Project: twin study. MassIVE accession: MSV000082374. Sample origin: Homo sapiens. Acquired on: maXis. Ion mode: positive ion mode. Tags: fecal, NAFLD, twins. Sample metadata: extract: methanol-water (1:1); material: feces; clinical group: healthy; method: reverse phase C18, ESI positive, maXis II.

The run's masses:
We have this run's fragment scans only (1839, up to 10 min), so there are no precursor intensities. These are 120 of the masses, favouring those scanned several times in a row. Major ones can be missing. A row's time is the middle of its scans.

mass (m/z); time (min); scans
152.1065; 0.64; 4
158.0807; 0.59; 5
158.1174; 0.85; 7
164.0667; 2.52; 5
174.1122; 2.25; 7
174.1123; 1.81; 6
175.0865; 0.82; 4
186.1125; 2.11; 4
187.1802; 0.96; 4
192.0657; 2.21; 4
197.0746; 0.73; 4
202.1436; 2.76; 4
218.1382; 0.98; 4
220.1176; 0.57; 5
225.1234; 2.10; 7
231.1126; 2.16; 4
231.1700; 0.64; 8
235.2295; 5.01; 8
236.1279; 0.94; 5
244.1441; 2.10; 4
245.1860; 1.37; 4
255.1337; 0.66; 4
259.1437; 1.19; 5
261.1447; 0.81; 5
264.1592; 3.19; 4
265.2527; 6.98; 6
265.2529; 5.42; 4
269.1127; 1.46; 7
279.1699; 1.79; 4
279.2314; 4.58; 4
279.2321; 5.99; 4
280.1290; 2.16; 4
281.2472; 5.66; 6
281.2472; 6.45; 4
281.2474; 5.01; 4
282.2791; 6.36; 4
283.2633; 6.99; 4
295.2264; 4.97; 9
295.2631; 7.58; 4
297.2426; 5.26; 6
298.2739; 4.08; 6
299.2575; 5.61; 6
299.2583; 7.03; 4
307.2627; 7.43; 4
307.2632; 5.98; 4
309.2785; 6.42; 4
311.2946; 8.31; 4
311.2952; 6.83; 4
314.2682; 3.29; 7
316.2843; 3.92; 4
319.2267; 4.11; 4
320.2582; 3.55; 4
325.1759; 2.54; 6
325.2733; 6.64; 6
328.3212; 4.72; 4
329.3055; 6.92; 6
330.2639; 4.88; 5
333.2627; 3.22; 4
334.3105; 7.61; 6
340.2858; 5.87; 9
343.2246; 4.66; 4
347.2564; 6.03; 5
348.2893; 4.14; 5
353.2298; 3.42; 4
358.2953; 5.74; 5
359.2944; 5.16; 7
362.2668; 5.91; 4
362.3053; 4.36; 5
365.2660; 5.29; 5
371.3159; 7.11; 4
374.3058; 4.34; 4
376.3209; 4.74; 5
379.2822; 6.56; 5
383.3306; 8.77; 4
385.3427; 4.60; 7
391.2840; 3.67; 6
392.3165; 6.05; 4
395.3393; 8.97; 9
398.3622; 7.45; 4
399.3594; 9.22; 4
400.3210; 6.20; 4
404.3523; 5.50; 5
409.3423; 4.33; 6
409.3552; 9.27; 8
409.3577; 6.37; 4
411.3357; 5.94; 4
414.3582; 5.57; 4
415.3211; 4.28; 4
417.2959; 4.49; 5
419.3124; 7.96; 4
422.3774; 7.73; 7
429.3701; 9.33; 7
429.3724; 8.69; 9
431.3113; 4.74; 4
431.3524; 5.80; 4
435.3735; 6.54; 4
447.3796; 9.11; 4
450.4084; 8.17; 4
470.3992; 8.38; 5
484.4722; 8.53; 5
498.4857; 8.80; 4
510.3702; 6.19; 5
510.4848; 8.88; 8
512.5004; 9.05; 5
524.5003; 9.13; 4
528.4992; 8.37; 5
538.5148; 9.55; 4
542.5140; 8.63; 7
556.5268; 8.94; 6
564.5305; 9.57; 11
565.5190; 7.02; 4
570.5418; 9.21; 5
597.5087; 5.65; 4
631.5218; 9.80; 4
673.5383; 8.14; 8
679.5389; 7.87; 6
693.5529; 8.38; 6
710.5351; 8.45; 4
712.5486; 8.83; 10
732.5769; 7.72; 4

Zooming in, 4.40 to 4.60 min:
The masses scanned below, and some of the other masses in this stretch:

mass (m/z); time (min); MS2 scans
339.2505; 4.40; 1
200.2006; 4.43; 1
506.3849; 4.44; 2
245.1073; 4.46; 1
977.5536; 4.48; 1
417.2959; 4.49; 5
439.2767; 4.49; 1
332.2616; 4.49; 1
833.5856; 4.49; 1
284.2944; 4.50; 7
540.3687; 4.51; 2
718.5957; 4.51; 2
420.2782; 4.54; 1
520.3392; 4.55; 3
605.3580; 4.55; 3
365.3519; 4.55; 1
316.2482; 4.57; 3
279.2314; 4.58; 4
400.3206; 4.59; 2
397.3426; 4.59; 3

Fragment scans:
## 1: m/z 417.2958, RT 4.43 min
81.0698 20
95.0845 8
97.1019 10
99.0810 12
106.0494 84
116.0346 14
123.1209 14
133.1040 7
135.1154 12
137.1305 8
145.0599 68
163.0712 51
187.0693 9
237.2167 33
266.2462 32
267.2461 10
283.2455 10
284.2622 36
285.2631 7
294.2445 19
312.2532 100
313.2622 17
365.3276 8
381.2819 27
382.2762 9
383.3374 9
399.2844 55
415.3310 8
Likely formula C21H40N2O6 ([M+H]+, ion C21H41N2O6+). Likely class: Carboxylic acids and derivatives.
Candidates for C21H40N2O6 [M+H]+, with the chance of each: CCCCCCCCCCCCCC(O)CC(=O)NCC(=O)NC(CO)C(=O)O (in silico): 0.20 | CC(C)CCCCCCCCCCC(O)CC(=O)NCC(=O)NC(CO)C(=O)O (in silico): 0.04 | other: 0.76
Peak formulas, by exact mass: m/z 399.2844 C21H39N2O5+ loss of H2O | m/z 312.2532 C18H34NO3+ | m/z 266.2462 C17H32NO+ | m/z 163.0712 C5H11N2O4+ | m/z 145.0599 C5H9N2O3+ | m/z 116.0346 C4H6NO3+ | m/z 106.0494 C3H8NO3+ | m/z 99.0810 C6H11O+ | m/z 97.1019 C7H13+ | m/z 95.0845 C7H11+ | m/z 81.0698 C6H9+

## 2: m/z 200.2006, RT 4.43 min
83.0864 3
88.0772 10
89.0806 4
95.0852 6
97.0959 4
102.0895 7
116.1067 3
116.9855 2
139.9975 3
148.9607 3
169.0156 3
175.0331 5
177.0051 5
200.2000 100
Likely formula C12H25NO ([M+H]+, ion C12H26NO+).

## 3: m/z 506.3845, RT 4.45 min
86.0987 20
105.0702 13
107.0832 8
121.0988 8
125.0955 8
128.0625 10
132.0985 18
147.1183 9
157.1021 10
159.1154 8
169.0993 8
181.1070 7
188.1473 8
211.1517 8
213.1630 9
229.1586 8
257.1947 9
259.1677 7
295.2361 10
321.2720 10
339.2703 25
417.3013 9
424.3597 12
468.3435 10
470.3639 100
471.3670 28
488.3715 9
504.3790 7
Likely formula C30H51NO5 ([M+H]+, ion C30H52NO5+).

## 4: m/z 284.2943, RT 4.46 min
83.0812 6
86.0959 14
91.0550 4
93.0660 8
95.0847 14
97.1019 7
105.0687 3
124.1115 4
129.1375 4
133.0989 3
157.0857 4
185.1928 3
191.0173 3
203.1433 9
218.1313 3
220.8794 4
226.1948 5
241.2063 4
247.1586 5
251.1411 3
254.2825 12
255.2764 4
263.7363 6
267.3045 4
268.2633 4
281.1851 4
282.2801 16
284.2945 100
Composition C18H38NO+; not identified further.

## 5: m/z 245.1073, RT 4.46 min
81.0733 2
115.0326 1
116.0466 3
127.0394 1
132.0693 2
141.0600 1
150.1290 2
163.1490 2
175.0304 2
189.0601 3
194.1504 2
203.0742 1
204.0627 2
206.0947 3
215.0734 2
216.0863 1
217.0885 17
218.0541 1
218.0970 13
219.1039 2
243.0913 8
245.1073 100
Likely formula C17H12N2 ([M+H]+, ion C17H13N2+). This scan alone may not settle the call.
Peak formulas, by exact mass: m/z 245.1073 C17H13N2+ precursor | m/z 219.1039 C16H13N+• | m/z 218.0970 C16H12N+ loss of HCN | m/z 217.0885 C16H11N+• | m/z 215.0734 C16H9N+• | m/z 206.0947 C15H12N+ loss of C2HN

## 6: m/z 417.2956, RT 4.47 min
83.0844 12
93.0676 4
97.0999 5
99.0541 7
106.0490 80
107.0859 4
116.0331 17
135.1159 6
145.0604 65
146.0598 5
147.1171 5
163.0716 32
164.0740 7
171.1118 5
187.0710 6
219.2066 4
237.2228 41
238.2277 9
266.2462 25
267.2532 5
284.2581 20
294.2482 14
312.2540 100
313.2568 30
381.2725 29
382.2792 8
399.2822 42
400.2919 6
Likely formula C21H40N2O6 ([M+H]+, ion C21H41N2O6+). Likely class: Carboxylic acids and derivatives.
Candidates for C21H40N2O6 [M+H]+, with the chance of each: CCCCCCCCCCCCCC(O)CC(=O)NCC(=O)NC(CO)C(=O)O (in silico): 0.15 | CC(C)CCCCCCCCCCC(O)CC(=O)NCC(=O)NC(CO)C(=O)O (in silico): 0.06 | other: 0.79
Peak formulas, by exact mass: m/z 399.2822 C21H39N2O5+ loss of H2O | m/z 381.2725 C21H37N2O4+ loss of 2 H2O | m/z 312.2540 C18H34NO3+ | m/z 284.2581 C17H34NO2+ | m/z 266.2462 C17H32NO+ | m/z 219.2066 C11H27N2O2+ | m/z 187.0710 C7H11N2O4+ | m/z 171.1118 C8H15N2O2+ | m/z 163.0716 C5H11N2O4+ | m/z 147.1171 C11H15+ | m/z 146.0598 C9H8NO+ | m/z 145.0604 C5H9N2O3+ | m/z 135.1159 C10H15+ | m/z 116.0331 C4H6NO3+ | m/z 106.0490 C3H8NO3+ | m/z 99.0541 C4H7N2O+ | m/z 97.0999 C7H13+ | m/z 83.0844 C6H11+

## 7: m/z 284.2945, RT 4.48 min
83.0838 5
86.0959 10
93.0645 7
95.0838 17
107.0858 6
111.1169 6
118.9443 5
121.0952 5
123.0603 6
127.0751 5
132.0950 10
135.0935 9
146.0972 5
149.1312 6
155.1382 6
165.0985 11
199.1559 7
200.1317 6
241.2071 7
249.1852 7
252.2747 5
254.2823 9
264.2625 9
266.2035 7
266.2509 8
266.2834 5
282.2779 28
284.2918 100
Neutral losses: H2O to 266.2834, CH2O to 254.2823. Fragments with one fitting formula: 111.1169 C8H15+, 86.0959 C5H12N+. Possible markers: 86.0959 (leucine or isoleucine immonium).

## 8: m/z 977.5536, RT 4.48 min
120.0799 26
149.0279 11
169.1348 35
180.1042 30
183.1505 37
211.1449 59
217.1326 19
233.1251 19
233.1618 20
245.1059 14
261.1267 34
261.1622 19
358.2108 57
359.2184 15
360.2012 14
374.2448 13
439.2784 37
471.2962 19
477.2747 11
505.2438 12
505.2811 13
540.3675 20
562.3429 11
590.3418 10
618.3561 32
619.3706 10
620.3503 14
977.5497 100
Tentative composition C51H77N8O9S+.
Candidates for C51H76N8O9S [M+H]+, with the chance of each: CCC(C)C1N=C(O)C(Cc2ccccc2)N=C(O)C(CC(C)C)N=C(O)C2CCCN2C(=O)C(Cc2ccccc2)N=C(O)C(C(C)C)N=C(O)C(CC(C)C)N=C(O)C(CC[S+](C)[O-])N=C1O: 0.39 | Cyclolinopeptide E, CCC(C)C1NC(=O)C(Cc2ccccc2)NC(=O)C(C(C)CC)NC(=O)C2CCCN2C(=O)C(Cc2ccccc2)NC(=O)C(C(C)C)NC(=O)C(C(C)CC)NC(=O)C(CC[S+](C)[O-])NC1=O: 0.11 | other: 0.50
Peak formulas, by exact mass: m/z 977.5497 C51H77N8O9S+ precursor | m/z 217.1326 C13H17N2O+ | m/z 180.1042 C7H18NO2S+ | m/z 120.0799 C8H10N+

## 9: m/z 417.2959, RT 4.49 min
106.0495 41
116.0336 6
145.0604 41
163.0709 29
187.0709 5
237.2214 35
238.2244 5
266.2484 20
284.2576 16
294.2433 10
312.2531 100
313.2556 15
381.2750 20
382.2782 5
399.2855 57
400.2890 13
Composition C21H41N2O6+; not identified further. Likely class: Carboxylic acids and derivatives.
Peak formulas, by exact mass: m/z 399.2855 C21H39N2O5+ loss of H2O | m/z 381.2750 C21H37N2O4+ loss of 2 H2O | m/z 312.2531 C18H34NO3+ | m/z 294.2433 C18H32NO2+ | m/z 284.2576 C17H34NO2+ | m/z 266.2484 C17H32NO+ | m/z 237.2214 C16H29O+ | m/z 187.0709 C7H11N2O4+ | m/z 163.0709 C5H11N2O4+ | m/z 145.0604 C5H9N2O3+ | m/z 116.0336 C4H6NO3+ | m/z 106.0495 C3H8NO3+

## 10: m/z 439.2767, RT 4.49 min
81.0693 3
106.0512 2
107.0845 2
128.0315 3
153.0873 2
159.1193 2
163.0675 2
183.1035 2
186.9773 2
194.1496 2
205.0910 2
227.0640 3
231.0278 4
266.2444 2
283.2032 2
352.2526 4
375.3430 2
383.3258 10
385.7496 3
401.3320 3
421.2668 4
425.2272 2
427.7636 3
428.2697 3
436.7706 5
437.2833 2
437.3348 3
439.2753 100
Elutes with scan 1, and together they fit one molecule, C21H40N2O6, as [M+H]+ there and [M+Na]+ here. So this ion is probably C21H40N2NaO6+.

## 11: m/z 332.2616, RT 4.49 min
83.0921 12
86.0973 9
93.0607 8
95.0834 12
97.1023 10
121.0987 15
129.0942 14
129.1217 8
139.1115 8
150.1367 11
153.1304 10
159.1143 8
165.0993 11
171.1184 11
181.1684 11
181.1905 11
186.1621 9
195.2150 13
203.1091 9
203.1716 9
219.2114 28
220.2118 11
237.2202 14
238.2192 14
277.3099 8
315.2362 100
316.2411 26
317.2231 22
Tentative composition C18H38NO2S+. This scan alone may not settle the call.

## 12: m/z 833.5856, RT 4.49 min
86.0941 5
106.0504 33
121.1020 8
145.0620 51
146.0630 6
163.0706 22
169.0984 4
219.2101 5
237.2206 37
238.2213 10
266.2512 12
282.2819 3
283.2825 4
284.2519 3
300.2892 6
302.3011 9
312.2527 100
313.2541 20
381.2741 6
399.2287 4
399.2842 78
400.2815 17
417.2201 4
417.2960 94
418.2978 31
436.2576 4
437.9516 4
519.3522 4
Appears at about the same time as scan 1, and the two masses fit one molecule, C21H40N2O6, as [M+H]+ there and [2M+H]+ here. So this ion is probably C42H81N4O12+.
Peak formulas, by exact mass: m/z 436.2576 C26H34N3O3+ | m/z 417.2960 C21H41N2O6+ | m/z 399.2842 C21H39N2O5+ | m/z 381.2741 C21H37N2O4+ | m/z 312.2527 C18H34NO3+ | m/z 300.2892 C18H38NO2+ | m/z 237.2206 C16H29O+ | m/z 219.2101 C16H27+ | m/z 163.0706 C5H11N2O4+ | m/z 121.1020 C9H13+ | m/z 106.0504 C3H8NO3+

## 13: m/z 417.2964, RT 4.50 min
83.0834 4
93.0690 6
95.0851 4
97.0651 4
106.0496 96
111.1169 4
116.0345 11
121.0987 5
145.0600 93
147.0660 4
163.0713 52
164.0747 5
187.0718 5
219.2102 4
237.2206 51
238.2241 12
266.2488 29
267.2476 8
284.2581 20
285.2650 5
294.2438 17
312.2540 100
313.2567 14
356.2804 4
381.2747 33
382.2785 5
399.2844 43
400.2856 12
Likely formula C21H40N2O6 ([M+H]+, ion C21H41N2O6+). Likely class: Carboxylic acids and derivatives.
Candidates for C21H40N2O6 [M+H]+, with the chance of each: CCCCCCCCCCCCCC(O)CC(=O)NCC(=O)NC(CO)C(=O)O (in silico): 0.20 | CC(C)CCCCCCCCCCC(O)CC(=O)NCC(=O)NC(CO)C(=O)O (in silico): 0.04 | other: 0.76
Peak formulas, by exact mass: m/z 399.2844 C21H39N2O5+ loss of H2O | m/z 381.2747 C21H37N2O4+ loss of 2 H2O | m/z 312.2540 C18H34NO3+ | m/z 294.2438 C18H32NO2+ | m/z 284.2581 C17H34NO2+ | m/z 266.2488 C17H32NO+ | m/z 237.2206 C16H29O+ | m/z 219.2102 C16H27+ | m/z 187.0718 C7H11N2O4+ | m/z 163.0713 C5H11N2O4+ | m/z 145.0600 C5H9N2O3+ | m/z 116.0345 C4H6NO3+ | m/z 111.1169 C8H15+ | m/z 106.0496 C3H8NO3+ | m/z 95.0851 C7H11+ | m/z 93.0690 C7H9+

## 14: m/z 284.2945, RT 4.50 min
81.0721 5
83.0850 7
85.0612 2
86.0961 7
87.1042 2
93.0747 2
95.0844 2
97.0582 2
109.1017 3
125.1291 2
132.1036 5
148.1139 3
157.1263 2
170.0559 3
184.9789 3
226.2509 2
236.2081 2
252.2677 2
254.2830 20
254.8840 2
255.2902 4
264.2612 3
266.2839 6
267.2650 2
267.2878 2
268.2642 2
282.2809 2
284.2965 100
Neutral losses: H2O to 266.2839, CH2O to 254.2830, CH4O to 252.2677. Formula candidates: C18H38NO+ 0.91. Top candidate: [M+H]+ of C18H37NO. If C18H38NO+: fragments: 268.2642 C17H34NO+, 266.2839 C18H36N+, 254.2830 C17H36N+, 252.2677 C17H34N+, 226.2509 C15H32N+, 109.1017 C8H13+, 95.0844 C7H11+, 86.0961 C5H12N+, 83.0850 C6H11+.

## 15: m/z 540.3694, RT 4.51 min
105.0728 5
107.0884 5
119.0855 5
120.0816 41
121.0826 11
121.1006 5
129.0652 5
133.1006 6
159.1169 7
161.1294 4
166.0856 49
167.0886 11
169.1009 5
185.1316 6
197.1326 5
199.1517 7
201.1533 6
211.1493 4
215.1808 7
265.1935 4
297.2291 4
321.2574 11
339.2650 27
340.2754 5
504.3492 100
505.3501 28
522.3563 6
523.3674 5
Likely Phe-DCA, CC(CCC(=O)NC(Cc1ccccc1)C(=O)O)C1CCC2C3CCC4CC(O)CCC4(C)C3CC(O)C12C or a close isomer (C33H49NO5, [M+H]+). Likely class: Steroids and steroid derivatives.
Peak formulas, by exact mass: m/z 522.3563 C33H48NO4+ loss of H2O | m/z 504.3492 C33H46NO3+ loss of 2 H2O | m/z 321.2574 C24H33+ | m/z 265.1935 C20H25+ | m/z 197.1326 C15H17+ | m/z 185.1316 C14H17+ | m/z 169.1009 C13H13+ | m/z 166.0856 C9H12NO2+ | m/z 159.1169 C12H15+ | m/z 133.1006 C10H13+ | m/z 121.1006 C9H13+ | m/z 119.0855 C9H11+

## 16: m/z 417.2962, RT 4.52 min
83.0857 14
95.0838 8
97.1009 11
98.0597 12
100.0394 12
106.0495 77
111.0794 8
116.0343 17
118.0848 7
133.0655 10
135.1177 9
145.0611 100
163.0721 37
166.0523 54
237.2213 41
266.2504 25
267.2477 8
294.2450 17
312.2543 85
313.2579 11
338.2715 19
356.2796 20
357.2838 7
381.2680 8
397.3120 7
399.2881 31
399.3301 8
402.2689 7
Tentative composition C21H41N2O6+.
Peak formulas, by exact mass: m/z 356.2796 C20H38NO4+ loss of CH3NO2 | m/z 312.2543 C18H34NO3+ | m/z 237.2213 C16H29O+ | m/z 163.0721 C5H11N2O4+ | m/z 145.0611 C5H9N2O3+ | m/z 133.0655 C9H9O+ | m/z 116.0343 C4H6NO3+ | m/z 111.0794 C7H11O+ | m/z 106.0495 C3H8NO3+ | m/z 100.0394 C4H6NO2+ | m/z 98.0597 C5H8NO+ | m/z 97.1009 C7H13+ | m/z 83.0857 C6H11+

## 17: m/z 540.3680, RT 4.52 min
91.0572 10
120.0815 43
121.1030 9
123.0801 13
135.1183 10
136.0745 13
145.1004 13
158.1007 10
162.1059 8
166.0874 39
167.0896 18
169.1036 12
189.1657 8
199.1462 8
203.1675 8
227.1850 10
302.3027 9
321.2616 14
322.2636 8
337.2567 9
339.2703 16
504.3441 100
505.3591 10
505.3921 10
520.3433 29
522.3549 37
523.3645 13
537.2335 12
Likely formula C33H49NO5 ([M+H]+, ion C33H50NO5+). Likely class: Steroids and steroid derivatives.
Candidates for C33H49NO5 [M+H]+, with the chance of each: Phenylalanine conjugated chenodeoxycholic acid, CC(CCC(=O)NC(Cc1ccccc1)C(=O)O)C1CCC2C3C(O)CC4CC(O)CCC4(C)C3CCC12C: 0.08 | Phe-DCA, CC(CCC(=O)NC(Cc1ccccc1)C(=O)O)C1CCC2C3CCC4CC(O)CCC4(C)C3CC(O)C12C: 0.05 | other: 0.87
Peak formulas, by exact mass: m/z 523.3645 C33H49NO4+• | m/z 522.3549 C33H48NO4+ loss of H2O | m/z 504.3441 C33H46NO3+ loss of 2 H2O | m/z 321.2616 C17H37O5+ | m/z 302.3027 C18H40NO2+ | m/z 145.1004 C11H13+ | m/z 136.0745 C8H10NO+ | m/z 123.0801 C8H11O+ | m/z 120.0815 C8H10N+

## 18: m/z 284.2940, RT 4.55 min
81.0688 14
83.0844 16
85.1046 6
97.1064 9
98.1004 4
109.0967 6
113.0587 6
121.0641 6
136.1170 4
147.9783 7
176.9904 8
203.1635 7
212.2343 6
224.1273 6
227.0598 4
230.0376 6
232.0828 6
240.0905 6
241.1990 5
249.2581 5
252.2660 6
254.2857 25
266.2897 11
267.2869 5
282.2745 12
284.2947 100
Composition C18H38NO+; not identified further.

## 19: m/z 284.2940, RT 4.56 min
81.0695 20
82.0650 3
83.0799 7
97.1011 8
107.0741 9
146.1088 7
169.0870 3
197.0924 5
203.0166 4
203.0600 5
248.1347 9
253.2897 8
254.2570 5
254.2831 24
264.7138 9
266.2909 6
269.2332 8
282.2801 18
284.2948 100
Likely formula C18H37NO ([M+H]+, ion C18H38NO+).

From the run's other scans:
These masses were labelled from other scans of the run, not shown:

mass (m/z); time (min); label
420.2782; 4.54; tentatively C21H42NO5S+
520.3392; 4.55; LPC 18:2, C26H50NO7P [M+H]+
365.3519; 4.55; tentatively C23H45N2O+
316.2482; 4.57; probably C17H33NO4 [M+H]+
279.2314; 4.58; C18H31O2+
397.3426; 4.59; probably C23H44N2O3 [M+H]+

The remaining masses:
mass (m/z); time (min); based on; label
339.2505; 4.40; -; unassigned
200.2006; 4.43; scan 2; probably C12H25NO [M+H]+
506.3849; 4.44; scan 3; probably C30H51NO5 [M+H]+
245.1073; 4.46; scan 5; probably C17H12N2 [M+H]+
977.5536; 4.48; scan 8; tentatively C51H77N8O9S+
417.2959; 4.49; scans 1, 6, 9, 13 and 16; probably C21H40N2O6 [M+H]+
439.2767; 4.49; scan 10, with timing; probably [M+Na]+ of the molecule that gives 417.2959 (C21H40N2O6)
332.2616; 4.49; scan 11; tentatively C18H38NO2S+
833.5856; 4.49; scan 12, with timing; probably [2M+H]+ of the molecule that gives 417.2959 (C21H40N2O6)
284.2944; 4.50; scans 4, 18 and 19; probably C18H37NO [M+H]+
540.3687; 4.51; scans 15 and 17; likely Phe-DCA or an isomer, C33H49NO5 [M+H]+
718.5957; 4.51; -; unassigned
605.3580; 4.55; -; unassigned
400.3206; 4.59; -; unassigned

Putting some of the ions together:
- At 4.49 min, 3 masses probably come from one molecule, C21H40N2O6: 417.2959 [M+H]+, 439.2767 [M+Na]+ and 833.5856 [2M+H]+.